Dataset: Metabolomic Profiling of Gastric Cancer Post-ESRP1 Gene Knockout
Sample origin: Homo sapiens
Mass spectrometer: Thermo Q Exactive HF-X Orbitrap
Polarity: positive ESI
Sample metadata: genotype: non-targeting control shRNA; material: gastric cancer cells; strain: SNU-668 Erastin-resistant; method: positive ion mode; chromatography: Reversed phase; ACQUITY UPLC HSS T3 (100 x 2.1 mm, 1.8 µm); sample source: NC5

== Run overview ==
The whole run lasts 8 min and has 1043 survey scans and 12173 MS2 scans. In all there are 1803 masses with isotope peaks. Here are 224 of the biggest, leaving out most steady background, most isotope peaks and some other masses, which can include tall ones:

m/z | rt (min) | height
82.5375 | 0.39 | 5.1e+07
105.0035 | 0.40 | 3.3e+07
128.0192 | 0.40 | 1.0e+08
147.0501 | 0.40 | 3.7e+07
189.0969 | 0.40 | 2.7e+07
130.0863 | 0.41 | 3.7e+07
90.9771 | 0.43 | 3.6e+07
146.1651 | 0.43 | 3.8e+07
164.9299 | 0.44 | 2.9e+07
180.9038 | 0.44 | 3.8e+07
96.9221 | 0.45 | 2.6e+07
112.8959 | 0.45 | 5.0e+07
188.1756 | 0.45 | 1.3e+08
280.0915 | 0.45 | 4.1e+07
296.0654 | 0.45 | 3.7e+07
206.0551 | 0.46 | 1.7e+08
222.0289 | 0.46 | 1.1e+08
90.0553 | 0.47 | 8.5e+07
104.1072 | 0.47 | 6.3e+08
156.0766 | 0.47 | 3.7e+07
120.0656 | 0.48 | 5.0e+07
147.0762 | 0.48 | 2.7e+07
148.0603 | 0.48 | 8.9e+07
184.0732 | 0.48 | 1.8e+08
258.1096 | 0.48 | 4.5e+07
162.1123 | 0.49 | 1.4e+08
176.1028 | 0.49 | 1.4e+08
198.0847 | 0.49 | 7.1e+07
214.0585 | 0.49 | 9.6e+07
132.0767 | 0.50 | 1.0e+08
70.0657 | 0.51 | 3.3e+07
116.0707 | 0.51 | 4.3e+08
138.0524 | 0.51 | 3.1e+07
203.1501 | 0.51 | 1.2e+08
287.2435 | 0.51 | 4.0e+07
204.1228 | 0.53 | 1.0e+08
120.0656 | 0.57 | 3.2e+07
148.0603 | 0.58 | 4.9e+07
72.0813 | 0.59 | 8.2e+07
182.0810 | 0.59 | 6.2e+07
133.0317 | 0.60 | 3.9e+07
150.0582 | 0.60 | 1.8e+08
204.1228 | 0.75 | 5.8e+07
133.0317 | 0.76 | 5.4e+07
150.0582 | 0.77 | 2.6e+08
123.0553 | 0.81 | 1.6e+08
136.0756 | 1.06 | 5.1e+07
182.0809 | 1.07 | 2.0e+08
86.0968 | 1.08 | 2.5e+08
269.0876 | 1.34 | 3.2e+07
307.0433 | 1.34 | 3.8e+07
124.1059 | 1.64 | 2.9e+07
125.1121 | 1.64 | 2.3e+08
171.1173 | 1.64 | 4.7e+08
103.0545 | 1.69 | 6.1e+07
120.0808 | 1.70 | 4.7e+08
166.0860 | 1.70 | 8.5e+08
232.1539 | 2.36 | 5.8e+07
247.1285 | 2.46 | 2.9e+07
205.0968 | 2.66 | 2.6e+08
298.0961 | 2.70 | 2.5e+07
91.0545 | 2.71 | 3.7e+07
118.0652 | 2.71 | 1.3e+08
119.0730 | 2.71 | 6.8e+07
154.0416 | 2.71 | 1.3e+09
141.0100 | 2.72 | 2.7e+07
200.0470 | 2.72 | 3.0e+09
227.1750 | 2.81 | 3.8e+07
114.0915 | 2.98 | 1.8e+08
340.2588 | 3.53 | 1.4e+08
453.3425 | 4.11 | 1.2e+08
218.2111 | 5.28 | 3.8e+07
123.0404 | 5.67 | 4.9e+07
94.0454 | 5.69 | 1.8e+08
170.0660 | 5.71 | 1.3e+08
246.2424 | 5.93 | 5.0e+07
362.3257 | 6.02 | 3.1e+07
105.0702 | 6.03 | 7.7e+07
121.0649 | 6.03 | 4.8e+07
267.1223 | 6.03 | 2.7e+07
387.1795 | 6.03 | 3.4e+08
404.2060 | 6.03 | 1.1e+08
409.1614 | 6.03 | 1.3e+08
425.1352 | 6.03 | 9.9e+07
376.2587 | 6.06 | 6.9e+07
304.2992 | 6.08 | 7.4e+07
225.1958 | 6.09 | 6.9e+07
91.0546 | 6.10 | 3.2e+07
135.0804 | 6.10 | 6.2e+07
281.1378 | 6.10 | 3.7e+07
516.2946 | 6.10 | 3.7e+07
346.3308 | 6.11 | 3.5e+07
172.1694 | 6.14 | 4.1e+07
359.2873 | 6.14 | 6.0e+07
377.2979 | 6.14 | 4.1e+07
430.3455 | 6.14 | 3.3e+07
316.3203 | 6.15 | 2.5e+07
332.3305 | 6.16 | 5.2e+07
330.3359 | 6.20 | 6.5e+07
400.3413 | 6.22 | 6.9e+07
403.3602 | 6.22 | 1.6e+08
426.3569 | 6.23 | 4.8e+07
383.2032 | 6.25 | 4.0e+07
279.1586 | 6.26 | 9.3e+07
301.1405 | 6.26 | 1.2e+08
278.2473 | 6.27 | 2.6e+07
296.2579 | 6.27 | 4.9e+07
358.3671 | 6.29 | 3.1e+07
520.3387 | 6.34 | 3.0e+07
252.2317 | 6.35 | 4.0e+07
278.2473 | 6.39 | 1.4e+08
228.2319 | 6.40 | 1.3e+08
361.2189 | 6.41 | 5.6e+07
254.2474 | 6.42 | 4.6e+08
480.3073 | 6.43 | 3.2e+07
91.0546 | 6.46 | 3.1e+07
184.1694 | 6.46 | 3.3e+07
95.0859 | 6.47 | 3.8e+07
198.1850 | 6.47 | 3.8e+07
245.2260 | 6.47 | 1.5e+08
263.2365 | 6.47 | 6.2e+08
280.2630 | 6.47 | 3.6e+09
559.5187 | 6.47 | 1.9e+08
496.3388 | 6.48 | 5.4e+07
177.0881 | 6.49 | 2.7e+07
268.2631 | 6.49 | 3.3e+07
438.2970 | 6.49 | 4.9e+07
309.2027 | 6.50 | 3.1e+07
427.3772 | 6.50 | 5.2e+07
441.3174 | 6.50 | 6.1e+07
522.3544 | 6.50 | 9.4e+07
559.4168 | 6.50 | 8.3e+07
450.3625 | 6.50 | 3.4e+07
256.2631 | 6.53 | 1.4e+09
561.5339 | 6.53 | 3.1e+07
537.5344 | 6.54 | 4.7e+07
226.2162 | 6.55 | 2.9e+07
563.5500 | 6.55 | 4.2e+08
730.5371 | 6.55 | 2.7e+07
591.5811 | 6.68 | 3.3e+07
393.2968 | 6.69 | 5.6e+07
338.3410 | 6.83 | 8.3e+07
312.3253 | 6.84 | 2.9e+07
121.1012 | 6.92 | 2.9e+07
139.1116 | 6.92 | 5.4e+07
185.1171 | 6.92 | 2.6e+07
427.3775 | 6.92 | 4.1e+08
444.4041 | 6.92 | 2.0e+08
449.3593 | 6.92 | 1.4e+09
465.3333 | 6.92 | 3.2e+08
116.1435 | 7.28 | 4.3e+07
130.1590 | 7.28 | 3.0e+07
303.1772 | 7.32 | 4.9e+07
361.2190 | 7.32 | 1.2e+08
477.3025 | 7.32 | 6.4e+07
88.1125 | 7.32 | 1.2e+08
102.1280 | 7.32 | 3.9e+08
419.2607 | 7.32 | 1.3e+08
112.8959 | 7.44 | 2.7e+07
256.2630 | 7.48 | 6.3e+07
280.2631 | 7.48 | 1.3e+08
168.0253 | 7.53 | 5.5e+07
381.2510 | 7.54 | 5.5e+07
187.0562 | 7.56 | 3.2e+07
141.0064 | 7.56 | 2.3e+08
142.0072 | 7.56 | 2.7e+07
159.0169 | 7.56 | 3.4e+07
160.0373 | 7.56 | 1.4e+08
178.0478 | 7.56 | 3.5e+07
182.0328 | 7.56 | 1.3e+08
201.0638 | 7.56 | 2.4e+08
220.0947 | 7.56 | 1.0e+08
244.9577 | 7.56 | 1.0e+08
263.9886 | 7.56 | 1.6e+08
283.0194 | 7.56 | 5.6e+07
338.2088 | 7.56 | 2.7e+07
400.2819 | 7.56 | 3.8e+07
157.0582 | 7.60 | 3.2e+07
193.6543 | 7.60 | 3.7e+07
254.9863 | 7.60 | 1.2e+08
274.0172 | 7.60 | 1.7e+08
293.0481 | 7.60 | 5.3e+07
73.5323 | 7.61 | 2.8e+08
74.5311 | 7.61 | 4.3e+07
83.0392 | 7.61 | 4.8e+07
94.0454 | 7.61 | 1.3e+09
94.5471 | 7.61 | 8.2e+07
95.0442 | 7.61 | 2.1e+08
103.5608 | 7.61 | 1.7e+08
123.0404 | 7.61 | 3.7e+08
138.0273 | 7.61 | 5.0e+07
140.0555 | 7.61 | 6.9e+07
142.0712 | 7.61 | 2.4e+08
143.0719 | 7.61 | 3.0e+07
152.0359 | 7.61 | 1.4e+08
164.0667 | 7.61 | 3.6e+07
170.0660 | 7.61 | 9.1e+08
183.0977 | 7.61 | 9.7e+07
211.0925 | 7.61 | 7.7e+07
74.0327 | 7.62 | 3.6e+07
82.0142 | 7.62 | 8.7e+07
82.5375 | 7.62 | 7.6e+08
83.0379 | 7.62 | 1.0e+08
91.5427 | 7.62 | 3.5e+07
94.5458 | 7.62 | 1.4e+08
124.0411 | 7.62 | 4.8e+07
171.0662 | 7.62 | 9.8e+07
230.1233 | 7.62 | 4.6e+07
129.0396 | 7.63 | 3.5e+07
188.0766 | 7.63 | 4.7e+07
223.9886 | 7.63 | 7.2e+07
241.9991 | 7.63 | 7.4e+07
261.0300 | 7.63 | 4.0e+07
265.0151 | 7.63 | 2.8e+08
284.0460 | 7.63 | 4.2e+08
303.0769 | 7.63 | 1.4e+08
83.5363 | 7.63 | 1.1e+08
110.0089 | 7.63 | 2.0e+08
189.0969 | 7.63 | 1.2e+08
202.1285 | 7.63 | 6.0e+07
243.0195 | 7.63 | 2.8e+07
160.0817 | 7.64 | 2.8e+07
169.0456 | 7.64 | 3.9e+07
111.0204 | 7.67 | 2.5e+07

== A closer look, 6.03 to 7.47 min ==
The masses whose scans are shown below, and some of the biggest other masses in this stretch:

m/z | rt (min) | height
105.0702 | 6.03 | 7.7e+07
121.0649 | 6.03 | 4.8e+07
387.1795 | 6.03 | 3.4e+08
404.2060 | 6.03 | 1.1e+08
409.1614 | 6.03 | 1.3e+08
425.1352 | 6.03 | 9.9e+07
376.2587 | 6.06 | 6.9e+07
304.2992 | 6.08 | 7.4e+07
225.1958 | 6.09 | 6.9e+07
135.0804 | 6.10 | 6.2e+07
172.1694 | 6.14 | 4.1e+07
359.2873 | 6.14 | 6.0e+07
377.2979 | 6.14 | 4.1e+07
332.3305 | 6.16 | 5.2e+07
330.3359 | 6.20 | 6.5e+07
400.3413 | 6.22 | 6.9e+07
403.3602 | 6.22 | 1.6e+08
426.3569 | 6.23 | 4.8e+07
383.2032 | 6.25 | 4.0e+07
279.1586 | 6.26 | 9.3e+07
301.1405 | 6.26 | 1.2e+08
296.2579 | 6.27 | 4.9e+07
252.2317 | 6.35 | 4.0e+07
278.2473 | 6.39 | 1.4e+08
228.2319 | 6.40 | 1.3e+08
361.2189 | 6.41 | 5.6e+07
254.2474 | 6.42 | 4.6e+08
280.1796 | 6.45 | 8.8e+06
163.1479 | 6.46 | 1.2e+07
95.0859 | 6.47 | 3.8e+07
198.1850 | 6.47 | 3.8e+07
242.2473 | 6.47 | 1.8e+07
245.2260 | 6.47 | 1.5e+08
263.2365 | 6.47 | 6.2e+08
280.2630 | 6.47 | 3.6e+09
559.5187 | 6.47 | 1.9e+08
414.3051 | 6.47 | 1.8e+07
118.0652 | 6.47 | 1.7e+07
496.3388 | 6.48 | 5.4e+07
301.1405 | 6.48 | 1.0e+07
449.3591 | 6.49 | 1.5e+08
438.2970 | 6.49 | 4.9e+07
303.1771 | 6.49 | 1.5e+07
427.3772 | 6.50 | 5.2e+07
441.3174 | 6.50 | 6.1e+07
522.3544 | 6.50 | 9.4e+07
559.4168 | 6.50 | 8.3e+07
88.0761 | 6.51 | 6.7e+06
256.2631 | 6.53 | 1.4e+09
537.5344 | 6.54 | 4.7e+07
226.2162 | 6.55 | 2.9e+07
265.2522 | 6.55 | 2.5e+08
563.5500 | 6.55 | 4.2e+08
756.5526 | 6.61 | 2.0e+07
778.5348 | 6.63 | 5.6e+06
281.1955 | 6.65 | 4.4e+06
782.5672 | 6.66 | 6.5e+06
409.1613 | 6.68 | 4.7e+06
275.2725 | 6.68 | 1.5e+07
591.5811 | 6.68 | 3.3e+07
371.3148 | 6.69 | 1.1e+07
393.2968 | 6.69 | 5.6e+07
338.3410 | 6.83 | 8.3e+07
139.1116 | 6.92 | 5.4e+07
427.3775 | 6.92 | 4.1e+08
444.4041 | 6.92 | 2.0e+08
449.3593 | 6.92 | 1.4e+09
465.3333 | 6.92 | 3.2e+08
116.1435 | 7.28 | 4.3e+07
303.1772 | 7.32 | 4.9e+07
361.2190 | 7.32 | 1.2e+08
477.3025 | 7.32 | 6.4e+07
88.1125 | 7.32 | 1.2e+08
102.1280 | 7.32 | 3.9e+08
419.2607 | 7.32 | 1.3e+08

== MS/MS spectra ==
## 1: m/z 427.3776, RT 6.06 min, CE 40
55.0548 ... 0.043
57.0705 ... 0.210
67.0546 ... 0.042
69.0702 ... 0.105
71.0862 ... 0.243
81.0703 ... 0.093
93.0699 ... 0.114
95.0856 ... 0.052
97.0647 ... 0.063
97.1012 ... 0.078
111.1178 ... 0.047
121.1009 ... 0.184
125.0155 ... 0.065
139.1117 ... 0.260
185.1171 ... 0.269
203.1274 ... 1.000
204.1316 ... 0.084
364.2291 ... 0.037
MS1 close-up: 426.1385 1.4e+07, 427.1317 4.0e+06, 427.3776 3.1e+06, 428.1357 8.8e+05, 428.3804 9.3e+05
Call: Ion C26H51O4+, likely [M+H]+ of C26H50O4; structure open. Estimated probability 0.98. Likely class: Fatty Acyls.
Assigned peaks:
203.1274 C10H19O4+
185.1171 C10H17O3+
139.1117 C9H15O+
121.1009 C9H13+
111.1178 C8H15+
97.1012 C7H13+
97.0647 C6H9O+
95.0856 C7H11+
93.0699 C7H9+
81.0703 C6H9+
71.0862 C5H11+
69.0702 C5H9+
67.0546 C5H7+
57.0705 C4H9+
55.0548 C4H7+
Structure candidates for C26H50O4 [M+H]+, most likely first:
bis (2ethylhexyl) sebacate, CCCCC(CC)COC(=O)CCCCCCCCC(=O)OCC(CC)CCCC: 11%
Dioctyl sebacate, CCCCCCCCOC(=O)CCCCCCCCC(=O)OCCCCCCCC: 8%
not listed: 81%

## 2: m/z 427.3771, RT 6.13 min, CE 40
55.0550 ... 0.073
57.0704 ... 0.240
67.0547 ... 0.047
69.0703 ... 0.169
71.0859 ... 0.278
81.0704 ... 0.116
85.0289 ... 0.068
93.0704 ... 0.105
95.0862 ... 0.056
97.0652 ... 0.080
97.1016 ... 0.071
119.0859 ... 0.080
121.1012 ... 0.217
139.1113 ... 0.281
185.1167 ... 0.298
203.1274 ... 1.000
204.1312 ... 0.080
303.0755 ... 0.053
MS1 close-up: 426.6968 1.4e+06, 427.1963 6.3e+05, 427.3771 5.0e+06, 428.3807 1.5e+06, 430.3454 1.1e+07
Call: Ion C26H51O4+, likely [M+H]+ of C26H50O4; structure open. Estimated probability 0.98. Likely class: Fatty Acyls.
Assigned peaks:
203.1274 C10H19O4+
185.1167 C10H17O3+
139.1113 C9H15O+
121.1012 C9H13+
119.0859 C9H11+
97.1016 C7H13+
97.0652 C6H9O+
95.0862 C7H11+
93.0704 C7H9+
85.0289 C4H5O2+
81.0704 C6H9+
71.0859 C5H11+
69.0703 C5H9+
67.0547 C5H7+
57.0704 C4H9+
55.0550 C4H7+
Structure candidates for C26H50O4 [M+H]+, most likely first:
bis (2ethylhexyl) sebacate, CCCCC(CC)COC(=O)CCCCCCCCC(=O)OCC(CC)CCCC: 11%
Dioctyl sebacate, CCCCCCCCOC(=O)CCCCCCCCC(=O)OCCCCCCCC: 8%
not listed: 81%

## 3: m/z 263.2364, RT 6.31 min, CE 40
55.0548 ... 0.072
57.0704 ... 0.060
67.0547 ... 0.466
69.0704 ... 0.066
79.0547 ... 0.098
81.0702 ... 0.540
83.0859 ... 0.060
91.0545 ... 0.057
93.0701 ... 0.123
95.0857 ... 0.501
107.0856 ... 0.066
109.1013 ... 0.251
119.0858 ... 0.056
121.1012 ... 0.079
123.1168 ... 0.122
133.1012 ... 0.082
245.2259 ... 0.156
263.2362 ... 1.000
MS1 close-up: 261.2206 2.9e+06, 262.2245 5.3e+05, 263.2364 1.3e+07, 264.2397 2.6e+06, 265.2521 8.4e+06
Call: The ion is C18H31O+. Estimated probability 1.00. Likely class: Fatty Acyls.
Assigned peaks:
263.2362 precursor
245.2259 C18H29+ loss of H2O
133.1012 C10H13+
123.1168 C9H15+
121.1012 C9H13+
119.0858 C9H11+
109.1013 C8H13+
107.0856 C8H11+
95.0857 C7H11+
93.0701 C7H9+
91.0545 C7H7+
83.0859 C6H11+
81.0702 C6H9+
79.0547 C6H7+
69.0704 C5H9+
67.0547 C5H7+
57.0704 C4H9+
55.0548 C4H7+

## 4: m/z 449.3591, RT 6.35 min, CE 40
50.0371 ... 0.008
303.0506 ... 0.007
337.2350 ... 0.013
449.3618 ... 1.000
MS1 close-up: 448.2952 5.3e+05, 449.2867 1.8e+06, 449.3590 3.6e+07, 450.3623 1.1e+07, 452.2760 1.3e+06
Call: Best ion formula, uncertain: C26H50NaO4+. A better scan would help confirm this.

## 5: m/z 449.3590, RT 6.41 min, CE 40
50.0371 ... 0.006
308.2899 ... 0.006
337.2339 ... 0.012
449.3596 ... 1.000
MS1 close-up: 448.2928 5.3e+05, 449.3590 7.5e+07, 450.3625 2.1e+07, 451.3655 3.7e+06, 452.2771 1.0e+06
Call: Best ion formula, uncertain: C26H50NaO4+. A better scan would help confirm this.

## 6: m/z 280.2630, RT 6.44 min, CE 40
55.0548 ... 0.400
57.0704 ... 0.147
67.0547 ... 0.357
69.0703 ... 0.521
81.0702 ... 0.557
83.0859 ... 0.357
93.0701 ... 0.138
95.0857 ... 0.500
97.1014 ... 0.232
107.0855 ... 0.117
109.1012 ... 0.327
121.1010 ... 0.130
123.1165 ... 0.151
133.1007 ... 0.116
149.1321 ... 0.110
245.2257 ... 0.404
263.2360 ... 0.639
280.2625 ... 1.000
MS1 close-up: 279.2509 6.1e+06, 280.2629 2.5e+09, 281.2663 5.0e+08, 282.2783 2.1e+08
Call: Appears at about the same time as scan 3, and together they fit one molecule, C18H30O, as [M+H]+ there and [M+NH4]+ here. That would make the ion C18H34NO+.
Assigned peaks:
280.2625 precursor
245.2257 C18H29+ loss of H2O + NH3
149.1321 C11H17+
133.1007 C10H13+
123.1165 C9H15+
121.1010 C9H13+
109.1012 C8H13+
107.0855 C8H11+
97.1014 C7H13+
95.0857 C7H11+
93.0701 C7H9+
83.0859 C6H11+
81.0702 C6H9+
69.0703 C5H9+
67.0547 C5H7+
57.0704 C4H9+
55.0548 C4H7+

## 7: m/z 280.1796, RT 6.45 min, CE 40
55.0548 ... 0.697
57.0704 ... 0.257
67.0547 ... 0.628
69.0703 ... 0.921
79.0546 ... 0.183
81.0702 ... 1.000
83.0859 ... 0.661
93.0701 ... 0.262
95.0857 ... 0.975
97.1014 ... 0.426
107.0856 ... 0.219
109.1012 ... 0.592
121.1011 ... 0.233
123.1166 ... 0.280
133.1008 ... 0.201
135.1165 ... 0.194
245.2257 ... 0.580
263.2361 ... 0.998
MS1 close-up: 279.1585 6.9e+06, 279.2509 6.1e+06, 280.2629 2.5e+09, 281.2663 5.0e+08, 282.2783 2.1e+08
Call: Fragments with one fitting formula: 135.1165 C10H15+, 133.1008 C10H13+, 123.1166 C9H15+, 121.1011 C9H13+, 109.1012 C8H13+, 107.0856 C8H11+, 97.1014 C7H13+, 95.0857 C7H11+, 93.0701 C7H9+, 83.0859 C6H11+, 81.0702 C6H9+, 79.0546 C6H7+, 69.0703 C5H9+, 67.0547 C5H7+, 57.0704 C4H9+, 55.0548 C4H7+. Formula: undetermined. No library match. The spectrum may be mixed.

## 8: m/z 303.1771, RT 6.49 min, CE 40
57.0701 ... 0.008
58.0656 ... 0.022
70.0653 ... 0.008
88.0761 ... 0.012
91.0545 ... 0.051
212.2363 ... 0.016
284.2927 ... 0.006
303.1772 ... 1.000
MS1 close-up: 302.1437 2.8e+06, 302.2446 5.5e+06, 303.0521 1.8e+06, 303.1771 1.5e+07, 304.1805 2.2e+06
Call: Fragments with one fitting formula: 91.0545 C7H7+, 88.0761 C4H10NO+, 70.0653 C4H8N+, 58.0656 C3H8N+, 57.0701 C4H9+. Commonly read as 91.0545 (benzyl or tropylium), 70.0653 (proline immonium), though other structures fit. Formula: undetermined. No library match.

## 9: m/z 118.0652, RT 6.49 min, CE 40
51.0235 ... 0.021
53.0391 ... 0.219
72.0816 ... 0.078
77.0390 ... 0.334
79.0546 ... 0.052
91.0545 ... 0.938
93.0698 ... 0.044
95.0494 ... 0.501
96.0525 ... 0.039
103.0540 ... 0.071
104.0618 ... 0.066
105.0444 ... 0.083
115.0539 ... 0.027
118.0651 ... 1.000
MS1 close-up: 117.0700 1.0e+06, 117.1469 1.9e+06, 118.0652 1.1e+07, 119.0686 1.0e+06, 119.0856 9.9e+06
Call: Best ion formula, uncertain: C8H8N+. Estimated probability 0.64.
Assigned peaks:
118.0651 precursor
91.0545 C7H7+ loss of HCN
79.0546 C6H7+ loss of C2HN
77.0390 C6H5+ loss of C2H3N
53.0391 C4H5+ loss of C4H3N

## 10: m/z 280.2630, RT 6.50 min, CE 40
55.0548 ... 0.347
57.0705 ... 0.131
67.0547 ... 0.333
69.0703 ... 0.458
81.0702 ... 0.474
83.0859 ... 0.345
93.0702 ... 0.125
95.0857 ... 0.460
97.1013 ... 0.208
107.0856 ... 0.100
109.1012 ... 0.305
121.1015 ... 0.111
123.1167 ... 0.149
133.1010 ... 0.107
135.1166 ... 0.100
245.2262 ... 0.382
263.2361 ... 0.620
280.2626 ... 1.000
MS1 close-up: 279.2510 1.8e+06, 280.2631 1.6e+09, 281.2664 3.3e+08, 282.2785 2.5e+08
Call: Appears at about the same time as scan 3, and together they fit one molecule, C18H30O, as [M+H]+ there and [M+NH4]+ here. So this ion is probably C18H34NO+.
Assigned peaks:
280.2626 precursor
245.2262 C18H29+ loss of H2O + NH3
135.1166 C10H15+
133.1010 C10H13+
123.1167 C9H15+
121.1015 C9H13+
109.1012 C8H13+
107.0856 C8H11+
97.1013 C7H13+
95.0857 C7H11+
93.0702 C7H9+
83.0859 C6H11+
81.0702 C6H9+
69.0703 C5H9+
67.0547 C5H7+
57.0705 C4H9+
55.0548 C4H7+

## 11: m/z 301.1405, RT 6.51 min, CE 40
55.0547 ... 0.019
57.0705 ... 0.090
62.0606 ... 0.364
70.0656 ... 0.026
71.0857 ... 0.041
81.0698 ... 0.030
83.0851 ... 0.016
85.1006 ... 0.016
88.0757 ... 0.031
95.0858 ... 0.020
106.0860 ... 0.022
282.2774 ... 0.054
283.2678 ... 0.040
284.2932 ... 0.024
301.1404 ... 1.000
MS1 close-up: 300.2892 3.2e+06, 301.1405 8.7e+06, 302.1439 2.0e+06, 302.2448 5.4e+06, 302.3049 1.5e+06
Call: The ion is C16H22NaO4+. This ion alone may not settle the call.

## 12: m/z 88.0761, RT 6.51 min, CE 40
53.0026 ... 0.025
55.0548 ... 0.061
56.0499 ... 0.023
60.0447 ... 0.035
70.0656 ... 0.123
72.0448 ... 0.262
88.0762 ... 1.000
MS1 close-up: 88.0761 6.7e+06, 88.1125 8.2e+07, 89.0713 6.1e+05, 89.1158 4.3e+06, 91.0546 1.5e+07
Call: Ion C4H10NO+, likely [M+H]+ of C4H9NO; structure open. Estimated probability 0.74. The spectrum may be mixed.
Assigned peaks:
88.0762 precursor
72.0448 C3H6NO+ loss of CH4
70.0656 C4H8N+ loss of H2O
60.0447 C2H6NO+ loss of C2H4
56.0499 C3H6N+ loss of CH4O
Structure candidates for C4H9NO [M+H]+, most likely first:
Dimethylacetamide, CC(=O)N(C)C: 34%
Butyramide, CCCC(N)=O: 14%
Isobutyramide, CC(C)C(N)=O: 11%
3-aminobut-3-en-1-ol, C=C(N)CCO: 4%
3-iminobutan-1-ol, CC(=N)CCO: 4%
not listed: 33%

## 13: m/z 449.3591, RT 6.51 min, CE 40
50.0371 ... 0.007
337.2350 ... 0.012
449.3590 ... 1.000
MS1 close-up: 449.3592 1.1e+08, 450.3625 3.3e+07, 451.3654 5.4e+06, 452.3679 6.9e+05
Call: Ion C26H50NaO4+, likely [M+Na]+ of C26H50O4; structure open. Estimated probability 0.78. Likely class: Fatty Acyls.
Assigned peaks:
449.3590 precursor
337.2350 C18H34NaO4+
Structure candidates for C26H50O4 [M+Na]+, most likely first:
bis (2ethylhexyl) sebacate, CCCCC(CC)COC(=O)CCCCCCCCC(=O)OCC(CC)CCCC: 16%
Dioctyl sebacate, CCCCCCCCOC(=O)CCCCCCCCC(=O)OCCCCCCCC: 12%
bis(6-methylheptyl) decanedioate, CC(C)CCCCCOC(=O)CCCCCCCCC(=O)OCCCCCC(C)C: 7%
not listed: 65%

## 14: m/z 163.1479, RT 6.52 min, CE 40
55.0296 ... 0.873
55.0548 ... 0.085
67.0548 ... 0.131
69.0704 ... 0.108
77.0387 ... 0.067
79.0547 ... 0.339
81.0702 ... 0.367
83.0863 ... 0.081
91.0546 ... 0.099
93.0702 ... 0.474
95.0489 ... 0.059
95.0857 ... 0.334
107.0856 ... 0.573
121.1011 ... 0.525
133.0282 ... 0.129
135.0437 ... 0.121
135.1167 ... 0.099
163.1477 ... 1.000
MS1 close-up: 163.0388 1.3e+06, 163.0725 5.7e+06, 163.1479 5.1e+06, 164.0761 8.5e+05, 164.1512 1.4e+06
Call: The ion is C12H19+. Estimated probability 1.00. The spectrum may be mixed.
Assigned peaks:
163.1477 precursor
135.1167 C10H15+ loss of C2H4
121.1011 C9H13+ loss of C3H6
107.0856 C8H11+ loss of C4H8
95.0857 C7H11+ loss of C5H8
93.0702 C7H9+ loss of C5H10
91.0546 C7H7+ loss of C5H12
83.0863 C6H11+ loss of C6H8
81.0702 C6H9+ loss of C6H10
79.0547 C6H7+ loss of C6H12
77.0387 C6H5+ loss of C6H14
69.0704 C5H9+ loss of C7H10
67.0548 C5H7+ loss of C7H12
55.0548 C4H7+

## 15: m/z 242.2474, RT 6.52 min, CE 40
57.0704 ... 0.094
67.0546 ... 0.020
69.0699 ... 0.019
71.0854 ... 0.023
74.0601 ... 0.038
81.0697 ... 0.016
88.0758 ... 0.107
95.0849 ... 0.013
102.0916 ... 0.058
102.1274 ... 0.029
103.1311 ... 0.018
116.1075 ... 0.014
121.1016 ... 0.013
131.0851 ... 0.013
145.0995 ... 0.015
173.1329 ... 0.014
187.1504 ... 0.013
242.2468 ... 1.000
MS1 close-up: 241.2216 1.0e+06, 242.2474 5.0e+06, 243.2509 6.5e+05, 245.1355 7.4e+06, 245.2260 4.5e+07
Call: [M+H]+ of C15H31NO; a weak lead is Pentadecanamide, CCCCCCCCCCCCCCC(N)=O or something close to it. Estimated probability 0.52.
Assigned peaks:
242.2468 precursor
121.1016 C9H13+
116.1075 C6H14NO+
102.1274 C6H16N+
102.0916 C5H12NO+
95.0849 C7H11+
88.0758 C4H10NO+
81.0697 C6H9+
74.0601 C3H8NO+
71.0854 C5H11+
69.0699 C5H9+
67.0546 C5H7+
57.0704 C4H9+
Structure candidates for C15H31NO [M+H]+, most likely first:
Pentadecanamide, CCCCCCCCCCCCCCC(N)=O: 28%
not listed: 72%

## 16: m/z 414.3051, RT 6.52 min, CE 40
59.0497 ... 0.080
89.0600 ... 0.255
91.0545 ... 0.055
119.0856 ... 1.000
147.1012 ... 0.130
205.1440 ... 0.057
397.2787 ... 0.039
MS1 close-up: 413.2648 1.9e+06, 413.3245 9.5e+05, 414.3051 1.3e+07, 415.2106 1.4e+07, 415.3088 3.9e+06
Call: Ion C19H44NO8+, likely [M+NH4]+ of C19H40O8; structure open. Estimated probability 0.76.
Assigned peaks:
205.1440 C10H21O4+
147.1012 C7H15O3+
119.0856 C9H11+
91.0545 C7H7+
89.0600 C4H9O2+
59.0497 C3H7O+

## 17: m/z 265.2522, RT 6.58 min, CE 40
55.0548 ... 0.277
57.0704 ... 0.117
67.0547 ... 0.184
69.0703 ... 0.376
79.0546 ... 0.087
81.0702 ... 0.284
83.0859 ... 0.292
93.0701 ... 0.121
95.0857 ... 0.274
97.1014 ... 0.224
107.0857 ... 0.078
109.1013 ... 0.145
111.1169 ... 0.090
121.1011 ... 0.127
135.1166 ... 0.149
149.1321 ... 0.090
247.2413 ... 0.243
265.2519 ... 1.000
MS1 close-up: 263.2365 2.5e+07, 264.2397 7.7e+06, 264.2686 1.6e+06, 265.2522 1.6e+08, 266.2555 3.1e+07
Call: The ion is C18H33O+. Estimated probability 1.00. Likely class: Fatty Acyls.
Assigned peaks:
265.2519 precursor
247.2413 C18H31+ loss of H2O
149.1321 C11H17+
135.1166 C10H15+
121.1011 C9H13+
111.1169 C8H15+
109.1013 C8H13+
107.0857 C8H11+
97.1014 C7H13+
95.0857 C7H11+
93.0701 C7H9+
83.0859 C6H11+
81.0702 C6H9+
79.0546 C6H7+
69.0703 C5H9+
67.0547 C5H7+
57.0704 C4H9+
55.0548 C4H7+

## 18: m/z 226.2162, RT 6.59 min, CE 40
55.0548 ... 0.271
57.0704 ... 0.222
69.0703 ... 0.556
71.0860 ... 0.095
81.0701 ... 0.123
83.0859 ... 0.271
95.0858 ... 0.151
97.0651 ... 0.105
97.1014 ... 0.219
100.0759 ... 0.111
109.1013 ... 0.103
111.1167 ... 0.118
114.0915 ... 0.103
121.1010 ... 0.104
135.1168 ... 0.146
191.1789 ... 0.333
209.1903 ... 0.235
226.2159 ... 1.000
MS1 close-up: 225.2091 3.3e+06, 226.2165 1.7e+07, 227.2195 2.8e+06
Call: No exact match. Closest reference: FA 18:1 amide ([M+H]+ 282.2791), shifted by -56.0626 (-C4H8). Likely C14H27NO, observed as [M+H]+. Likely change: C4H8 fewer (shorter chain).
Assigned peaks:
226.2159 precursor
209.1903 C14H25O+ loss of NH3
191.1789 C14H23+ loss of H2O + NH3
121.1010 C9H13+
114.0915 C6H12NO+
111.1167 C8H15+
109.1013 C8H13+
100.0759 C5H10NO+
97.1014 C7H13+
97.0651 C6H9O+
95.0858 C7H11+
83.0859 C6H11+
81.0701 C6H9+
71.0860 C5H11+
69.0703 C5H9+
57.0704 C4H9+
55.0548 C4H7+

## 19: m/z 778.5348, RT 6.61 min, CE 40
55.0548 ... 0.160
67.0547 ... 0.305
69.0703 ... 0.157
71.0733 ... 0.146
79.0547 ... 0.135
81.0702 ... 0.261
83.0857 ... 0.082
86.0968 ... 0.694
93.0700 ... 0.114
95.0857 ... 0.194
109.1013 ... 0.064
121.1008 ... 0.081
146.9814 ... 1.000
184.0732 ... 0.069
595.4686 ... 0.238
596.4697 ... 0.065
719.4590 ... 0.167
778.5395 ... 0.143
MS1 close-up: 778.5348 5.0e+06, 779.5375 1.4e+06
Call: [M+Na]+ of PC 34:3, C42H78NO8P. Estimated probability 0.93.
Assigned peaks:
778.5395 precursor
146.9814 C2H5NaO4P+
121.1008 C9H13+
109.1013 C8H13+
95.0857 C7H11+
93.0700 C7H9+
86.0968 C5H12N+
83.0857 C6H11+
81.0702 C6H9+
79.0547 C6H7+
69.0703 C5H9+
67.0547 C5H7+
55.0548 C4H7+

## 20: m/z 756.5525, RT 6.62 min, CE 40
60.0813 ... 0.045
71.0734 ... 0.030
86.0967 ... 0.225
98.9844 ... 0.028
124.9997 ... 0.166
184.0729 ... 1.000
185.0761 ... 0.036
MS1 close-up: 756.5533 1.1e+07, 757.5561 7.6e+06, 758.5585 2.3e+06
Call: Appears at about the same time as scan 19, and the two masses fit one molecule, C42H78NO8P, as [M+Na]+ there and [M+H]+ here. phosphatidylcholine; PC 34:3; C42H78NO8P; [M+H]+.
Assigned peaks:
184.0729 C5H15NO4P+
124.9997 C2H6O4P+
86.0967 C5H12N+
60.0813 C3H10N+

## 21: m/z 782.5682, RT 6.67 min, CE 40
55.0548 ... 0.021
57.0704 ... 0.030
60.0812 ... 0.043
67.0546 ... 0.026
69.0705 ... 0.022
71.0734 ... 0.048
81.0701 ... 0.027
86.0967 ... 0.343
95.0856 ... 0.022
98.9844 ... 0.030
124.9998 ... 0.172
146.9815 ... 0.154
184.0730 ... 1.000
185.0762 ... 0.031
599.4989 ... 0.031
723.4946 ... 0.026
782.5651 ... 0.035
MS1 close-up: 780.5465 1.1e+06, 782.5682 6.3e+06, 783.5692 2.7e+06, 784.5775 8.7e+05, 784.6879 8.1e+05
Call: The ion is C42H82NNaO8P+. Estimated probability 0.95. Likely class: Glycerophospholipids.
Assigned peaks:
782.5651 precursor
146.9815 C2H5NaO4P+
86.0967 C5H12N+
60.0812 C3H10N+

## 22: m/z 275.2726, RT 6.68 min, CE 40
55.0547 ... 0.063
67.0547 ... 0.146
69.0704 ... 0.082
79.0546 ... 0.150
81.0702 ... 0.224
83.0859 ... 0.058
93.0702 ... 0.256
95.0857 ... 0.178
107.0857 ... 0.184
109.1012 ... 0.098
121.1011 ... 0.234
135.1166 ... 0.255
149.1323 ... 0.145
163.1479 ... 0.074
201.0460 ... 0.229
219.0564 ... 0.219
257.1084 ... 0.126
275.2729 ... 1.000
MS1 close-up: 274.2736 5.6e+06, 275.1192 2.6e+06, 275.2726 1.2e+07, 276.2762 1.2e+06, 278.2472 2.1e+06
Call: The ion is C20H35+. Estimated probability 1.00.
Assigned peaks:
275.2729 precursor
163.1479 C12H19+
149.1323 C11H17+
135.1166 C10H15+
121.1011 C9H13+
109.1012 C8H13+
107.0857 C8H11+
95.0857 C7H11+
93.0702 C7H9+
83.0859 C6H11+
81.0702 C6H9+
79.0546 C6H7+
69.0704 C5H9+
67.0547 C5H7+
55.0547 C4H7+

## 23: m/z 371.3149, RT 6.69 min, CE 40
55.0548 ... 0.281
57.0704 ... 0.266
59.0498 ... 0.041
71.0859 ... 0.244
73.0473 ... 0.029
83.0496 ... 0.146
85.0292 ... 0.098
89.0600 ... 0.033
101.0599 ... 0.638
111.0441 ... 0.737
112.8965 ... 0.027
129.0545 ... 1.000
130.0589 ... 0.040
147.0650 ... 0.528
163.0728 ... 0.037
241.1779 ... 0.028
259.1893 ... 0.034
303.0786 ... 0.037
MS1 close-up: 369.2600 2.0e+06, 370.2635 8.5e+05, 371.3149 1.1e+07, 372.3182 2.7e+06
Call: C22H42O4, seen as [M+H]+. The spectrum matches Di(2-ethylhexyl) adipate, CCCCC(CC)COC(=O)CCCCC(=O)OCC(CC)CCCC (MSI level 2).
Assigned peaks:
147.0650 C6H11O4+
129.0545 C6H9O3+
111.0441 C6H7O2+
101.0599 C5H9O2+
83.0496 C5H7O+
71.0859 C5H11+
59.0498 C3H7O+
57.0704 C4H9+ (*CCCC)
55.0548 C4H7+

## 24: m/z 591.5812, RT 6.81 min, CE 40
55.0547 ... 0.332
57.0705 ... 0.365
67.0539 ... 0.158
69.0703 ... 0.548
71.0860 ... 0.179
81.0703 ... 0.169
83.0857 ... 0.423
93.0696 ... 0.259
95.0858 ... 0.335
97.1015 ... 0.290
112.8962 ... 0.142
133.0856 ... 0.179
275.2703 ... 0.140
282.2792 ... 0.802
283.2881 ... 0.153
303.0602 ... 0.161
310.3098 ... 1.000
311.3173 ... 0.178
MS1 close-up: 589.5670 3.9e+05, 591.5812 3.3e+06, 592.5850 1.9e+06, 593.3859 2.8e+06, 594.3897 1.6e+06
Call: Best ion formula, uncertain: C38H75N2O2+. Estimated probability 0.67.
Assigned peaks:
310.3098 C20H40NO+
282.2792 C18H36NO+
275.2703 C15H35N2O2+
97.1015 C7H13+
95.0858 C7H11+
93.0696 C7H9+
83.0857 C6H11+
81.0703 C6H9+
71.0860 C5H11+
69.0703 C5H9+
67.0539 C5H7+
57.0705 C4H9+
55.0547 C4H7+

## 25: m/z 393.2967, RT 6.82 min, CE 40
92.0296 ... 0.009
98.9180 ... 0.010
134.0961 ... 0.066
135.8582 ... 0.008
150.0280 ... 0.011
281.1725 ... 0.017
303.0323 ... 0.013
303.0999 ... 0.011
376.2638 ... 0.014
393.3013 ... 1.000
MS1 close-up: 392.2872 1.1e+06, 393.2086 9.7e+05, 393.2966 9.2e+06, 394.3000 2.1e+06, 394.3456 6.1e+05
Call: Appears at about the same time as scan 23, and together they fit one molecule, C22H42O4, as [M+H]+ there and [M+Na]+ here. Going by this scan only: Fragments with one fitting formula: 134.0961 C9H12N+. Formula: undetermined. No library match.

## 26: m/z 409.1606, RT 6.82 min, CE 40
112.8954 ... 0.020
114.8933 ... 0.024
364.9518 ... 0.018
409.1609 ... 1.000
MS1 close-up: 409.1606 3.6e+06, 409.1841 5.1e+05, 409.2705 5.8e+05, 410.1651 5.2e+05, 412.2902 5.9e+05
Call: Best ion formula, uncertain: C22H26NaO6+. This ion alone may not settle the call.

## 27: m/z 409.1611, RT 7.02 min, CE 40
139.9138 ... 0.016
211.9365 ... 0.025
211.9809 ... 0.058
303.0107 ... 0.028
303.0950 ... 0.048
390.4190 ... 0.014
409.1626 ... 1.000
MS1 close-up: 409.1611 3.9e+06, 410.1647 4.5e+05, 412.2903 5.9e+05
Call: Best ion formula, uncertain: C22H26NaO6+. This ion alone may not settle the call.

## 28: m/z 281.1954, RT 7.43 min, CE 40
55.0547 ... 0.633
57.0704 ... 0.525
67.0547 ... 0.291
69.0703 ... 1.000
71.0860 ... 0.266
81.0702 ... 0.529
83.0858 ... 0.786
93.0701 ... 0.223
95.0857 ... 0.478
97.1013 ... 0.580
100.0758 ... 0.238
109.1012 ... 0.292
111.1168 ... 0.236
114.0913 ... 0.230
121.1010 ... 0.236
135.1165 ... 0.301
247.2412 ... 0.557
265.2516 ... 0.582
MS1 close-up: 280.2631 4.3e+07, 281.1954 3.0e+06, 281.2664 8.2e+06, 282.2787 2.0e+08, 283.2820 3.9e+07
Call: Best ion formula, uncertain: C13H29O6+. Estimated probability 0.65. The spectrum may be mixed.
Assigned peaks:
135.1165 C10H15+
121.1010 C9H13+
111.1168 C8H15+
109.1012 C8H13+
97.1013 C7H13+
95.0857 C7H11+
93.0701 C7H9+
83.0858 C6H11+
81.0702 C6H9+
71.0860 C5H11+
69.0703 C5H9+
67.0547 C5H7+
57.0704 C4H9+
55.0547 C4H7+

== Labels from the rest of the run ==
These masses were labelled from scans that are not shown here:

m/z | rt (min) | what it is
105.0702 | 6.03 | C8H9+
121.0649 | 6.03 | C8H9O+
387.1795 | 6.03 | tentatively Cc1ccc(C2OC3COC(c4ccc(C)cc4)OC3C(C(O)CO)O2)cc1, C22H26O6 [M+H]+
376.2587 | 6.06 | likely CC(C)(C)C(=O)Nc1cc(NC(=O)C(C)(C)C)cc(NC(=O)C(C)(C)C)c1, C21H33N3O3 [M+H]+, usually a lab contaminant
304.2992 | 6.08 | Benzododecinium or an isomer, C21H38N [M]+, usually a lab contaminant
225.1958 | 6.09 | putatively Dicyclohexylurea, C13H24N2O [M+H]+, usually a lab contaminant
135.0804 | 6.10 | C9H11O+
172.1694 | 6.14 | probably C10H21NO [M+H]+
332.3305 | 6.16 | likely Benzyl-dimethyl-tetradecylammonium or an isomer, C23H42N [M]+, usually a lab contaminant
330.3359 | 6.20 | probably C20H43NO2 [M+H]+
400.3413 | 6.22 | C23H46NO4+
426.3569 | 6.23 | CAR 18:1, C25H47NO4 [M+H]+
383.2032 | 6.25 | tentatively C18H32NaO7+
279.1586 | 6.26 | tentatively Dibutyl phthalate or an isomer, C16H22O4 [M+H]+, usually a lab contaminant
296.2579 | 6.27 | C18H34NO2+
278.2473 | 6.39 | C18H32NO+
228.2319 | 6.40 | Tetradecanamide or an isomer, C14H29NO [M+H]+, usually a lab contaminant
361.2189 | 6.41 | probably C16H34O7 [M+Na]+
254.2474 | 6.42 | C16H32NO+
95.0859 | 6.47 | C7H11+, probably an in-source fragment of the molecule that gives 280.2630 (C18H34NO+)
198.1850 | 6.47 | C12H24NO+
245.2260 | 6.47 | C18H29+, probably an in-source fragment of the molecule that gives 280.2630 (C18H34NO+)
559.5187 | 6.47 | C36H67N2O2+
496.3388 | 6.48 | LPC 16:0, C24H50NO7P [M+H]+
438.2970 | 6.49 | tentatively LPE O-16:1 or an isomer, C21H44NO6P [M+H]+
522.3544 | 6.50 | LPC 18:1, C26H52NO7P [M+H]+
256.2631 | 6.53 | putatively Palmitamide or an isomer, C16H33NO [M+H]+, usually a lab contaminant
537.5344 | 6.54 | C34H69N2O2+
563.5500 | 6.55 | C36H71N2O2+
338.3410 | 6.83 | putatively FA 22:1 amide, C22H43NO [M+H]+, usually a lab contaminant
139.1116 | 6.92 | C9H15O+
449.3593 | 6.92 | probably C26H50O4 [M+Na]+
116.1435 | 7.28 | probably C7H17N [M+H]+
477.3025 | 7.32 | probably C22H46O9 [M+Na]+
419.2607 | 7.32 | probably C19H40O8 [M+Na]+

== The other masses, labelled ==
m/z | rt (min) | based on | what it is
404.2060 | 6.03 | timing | probably [M+NH4]+ of the molecule that gives 387.1795 (C22H26O6)
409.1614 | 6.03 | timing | probably [M+Na]+ of the molecule that gives 387.1795 (C22H26O6)
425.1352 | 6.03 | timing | probably [M+K]+ of the molecule that gives 387.1795 (C22H26O6)
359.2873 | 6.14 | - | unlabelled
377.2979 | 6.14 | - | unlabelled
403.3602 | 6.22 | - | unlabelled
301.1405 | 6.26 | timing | probably [M+Na]+ of the molecule that gives 279.1586 (tentatively Dibutyl phthalate or an isomer), usually a lab contaminant
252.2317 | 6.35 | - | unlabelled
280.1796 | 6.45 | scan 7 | unlabelled
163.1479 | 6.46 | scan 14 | C12H19+ (the spectrum may be mixed)
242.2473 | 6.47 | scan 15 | tentatively Pentadecanamide or an isomer, C15H31NO [M+H]+
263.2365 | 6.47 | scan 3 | C18H31O+, which with 280.2630 fits [M+H]+ of C18H30O
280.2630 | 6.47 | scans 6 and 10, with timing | probably [M+NH4]+ of the molecule that gives 263.2365 (C18H30O)
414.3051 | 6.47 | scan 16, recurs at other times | probably C19H40O8 [M+NH4]+ (perhaps background, or a peak's tail)
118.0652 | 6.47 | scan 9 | tentatively C8H8N+
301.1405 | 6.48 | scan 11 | probably C16H22NaO4+
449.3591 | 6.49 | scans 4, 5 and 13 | probably C26H50O4 [M+Na]+
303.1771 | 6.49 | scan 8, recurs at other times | unlabelled (perhaps background, or a peak's tail)
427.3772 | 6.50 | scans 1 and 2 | probably C26H50O4 [M+H]+
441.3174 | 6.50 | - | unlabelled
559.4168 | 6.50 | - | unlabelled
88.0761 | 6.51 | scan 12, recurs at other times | probably C4H9NO [M+H]+ (the spectrum may be mixed) (perhaps background, or a peak's tail)
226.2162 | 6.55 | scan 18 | probably C14H27NO [M+H]+
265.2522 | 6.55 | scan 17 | C18H33O+
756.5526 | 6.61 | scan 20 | PC 34:3, C42H78NO8P [M+H]+
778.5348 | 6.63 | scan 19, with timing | probably [M+Na]+ of the molecule that gives 756.5526 (PC 34:3)
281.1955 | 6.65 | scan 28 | tentatively C13H29O6+ (the spectrum may be mixed)
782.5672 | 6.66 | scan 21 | C42H82NNaO8P+
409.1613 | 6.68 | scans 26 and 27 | tentatively C22H26NaO6+
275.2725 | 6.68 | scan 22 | C20H35+
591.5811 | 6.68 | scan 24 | tentatively C38H75N2O2+
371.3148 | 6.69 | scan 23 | putatively Di(2-ethylhexyl) adipate, C22H42O4 [M+H]+, usually a lab contaminant
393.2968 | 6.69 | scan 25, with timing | probably [M+Na]+ of the molecule that gives 371.3148 (putatively Di(2-ethylhexyl) adipate), usually a lab contaminant
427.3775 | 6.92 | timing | probably [M+H]+ of the molecule that gives 449.3593 (C26H50O4)
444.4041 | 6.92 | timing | probably [M+NH4]+ of the molecule that gives 449.3593 (C26H50O4)
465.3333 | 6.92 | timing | probably [M+K]+ of the molecule that gives 449.3593 (C26H50O4)
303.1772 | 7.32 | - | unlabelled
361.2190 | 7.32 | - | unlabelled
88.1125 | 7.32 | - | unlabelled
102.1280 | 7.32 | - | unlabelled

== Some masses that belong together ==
- At 6.03 min, 4 masses probably come from one molecule, tentatively Cc1ccc(C2OC3COC(c4ccc(C)cc4)OC3C(C(O)CO)O2)cc1 (C22H26O6): 387.1795 [M+H]+, 409.1614 [M+Na]+, 404.2060 [M+NH4]+ and 425.1352 [M+K]+.
- At 6.26 min, 2 masses probably come from one molecule, tentatively Dibutyl phthalate or an isomer (C16H22O4), usually a lab contaminant: 279.1586 [M+H]+ and 301.1405 [M+Na]+.
- At 6.47 min, 2 masses probably come from one molecule, C18H30O: 263.2365 [M+H]+ and 280.2630 [M+NH4]+.
- At 6.61 min, 2 masses probably come from one molecule, PC 34:3 (C42H78NO8P): 756.5526 [M+H]+ and 778.5348 [M+Na]+.
- At 6.69 min, 2 masses probably come from one molecule, putatively Di(2-ethylhexyl) adipate (C22H42O4), usually a lab contaminant: 371.3148 [M+H]+ and 393.2968 [M+Na]+.
- At 6.92 min, 4 masses probably come from one molecule, C26H50O4: 449.3593 [M+Na]+, 427.3775 [M+H]+, 444.4041 [M+NH4]+ and 465.3333 [M+K]+.